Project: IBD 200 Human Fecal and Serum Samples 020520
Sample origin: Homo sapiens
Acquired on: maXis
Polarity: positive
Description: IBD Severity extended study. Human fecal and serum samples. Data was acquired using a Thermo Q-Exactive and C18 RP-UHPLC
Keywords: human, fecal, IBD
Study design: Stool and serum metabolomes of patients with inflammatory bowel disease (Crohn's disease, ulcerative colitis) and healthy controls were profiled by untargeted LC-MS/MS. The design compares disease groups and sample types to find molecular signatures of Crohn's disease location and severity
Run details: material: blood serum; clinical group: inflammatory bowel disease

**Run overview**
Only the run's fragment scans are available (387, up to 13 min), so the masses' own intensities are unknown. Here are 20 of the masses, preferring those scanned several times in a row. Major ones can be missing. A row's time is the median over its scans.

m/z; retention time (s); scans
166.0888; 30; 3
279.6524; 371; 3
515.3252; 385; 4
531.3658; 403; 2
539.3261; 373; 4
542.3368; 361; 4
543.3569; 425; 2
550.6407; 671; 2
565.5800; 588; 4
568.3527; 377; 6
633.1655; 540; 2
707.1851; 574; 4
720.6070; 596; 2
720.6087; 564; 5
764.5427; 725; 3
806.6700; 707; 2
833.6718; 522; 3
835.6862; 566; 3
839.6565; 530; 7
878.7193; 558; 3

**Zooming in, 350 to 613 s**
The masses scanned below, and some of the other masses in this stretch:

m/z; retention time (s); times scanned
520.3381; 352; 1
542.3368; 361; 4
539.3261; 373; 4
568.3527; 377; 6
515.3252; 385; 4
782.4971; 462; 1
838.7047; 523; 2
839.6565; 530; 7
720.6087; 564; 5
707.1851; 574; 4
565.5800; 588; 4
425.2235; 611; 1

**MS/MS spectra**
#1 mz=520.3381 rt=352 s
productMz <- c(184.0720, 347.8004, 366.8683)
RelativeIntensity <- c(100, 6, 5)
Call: Probably LPC 18:2, C26H50NO7P, as [M+H]+. Estimated probability 0.78.

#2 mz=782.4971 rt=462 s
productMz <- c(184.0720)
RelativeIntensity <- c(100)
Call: Tentative composition C42H73NO10P+. Estimated probability 0.56.

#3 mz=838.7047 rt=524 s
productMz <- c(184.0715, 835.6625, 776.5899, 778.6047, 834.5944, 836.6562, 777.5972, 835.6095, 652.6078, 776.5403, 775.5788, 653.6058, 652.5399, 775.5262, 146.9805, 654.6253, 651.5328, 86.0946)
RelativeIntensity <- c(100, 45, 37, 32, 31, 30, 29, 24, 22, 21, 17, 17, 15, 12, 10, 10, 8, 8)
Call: Tentative composition C45H97N3O8P+. This ion alone may not settle the call. Much of the strong signal is not assigned to this ion.

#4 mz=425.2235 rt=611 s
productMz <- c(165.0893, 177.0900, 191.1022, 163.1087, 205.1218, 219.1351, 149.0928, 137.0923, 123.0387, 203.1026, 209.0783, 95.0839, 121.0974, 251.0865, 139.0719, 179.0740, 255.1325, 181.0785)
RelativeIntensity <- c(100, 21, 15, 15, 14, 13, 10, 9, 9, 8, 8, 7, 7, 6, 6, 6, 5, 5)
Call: Reads as siloxane background ion. This scan alone may not settle the call. Estimated probability 0.88.

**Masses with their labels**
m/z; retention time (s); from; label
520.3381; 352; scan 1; likely LPC 18:2, C26H50NO7P [M+H]+
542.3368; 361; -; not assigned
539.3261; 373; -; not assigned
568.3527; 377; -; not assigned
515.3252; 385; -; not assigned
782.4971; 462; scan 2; tentatively C42H73NO10P+
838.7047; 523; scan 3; tentatively C45H97N3O8P+ (the spectrum may be mixed)
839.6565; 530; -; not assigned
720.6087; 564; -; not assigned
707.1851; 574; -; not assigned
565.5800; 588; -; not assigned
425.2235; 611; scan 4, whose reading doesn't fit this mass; not assigned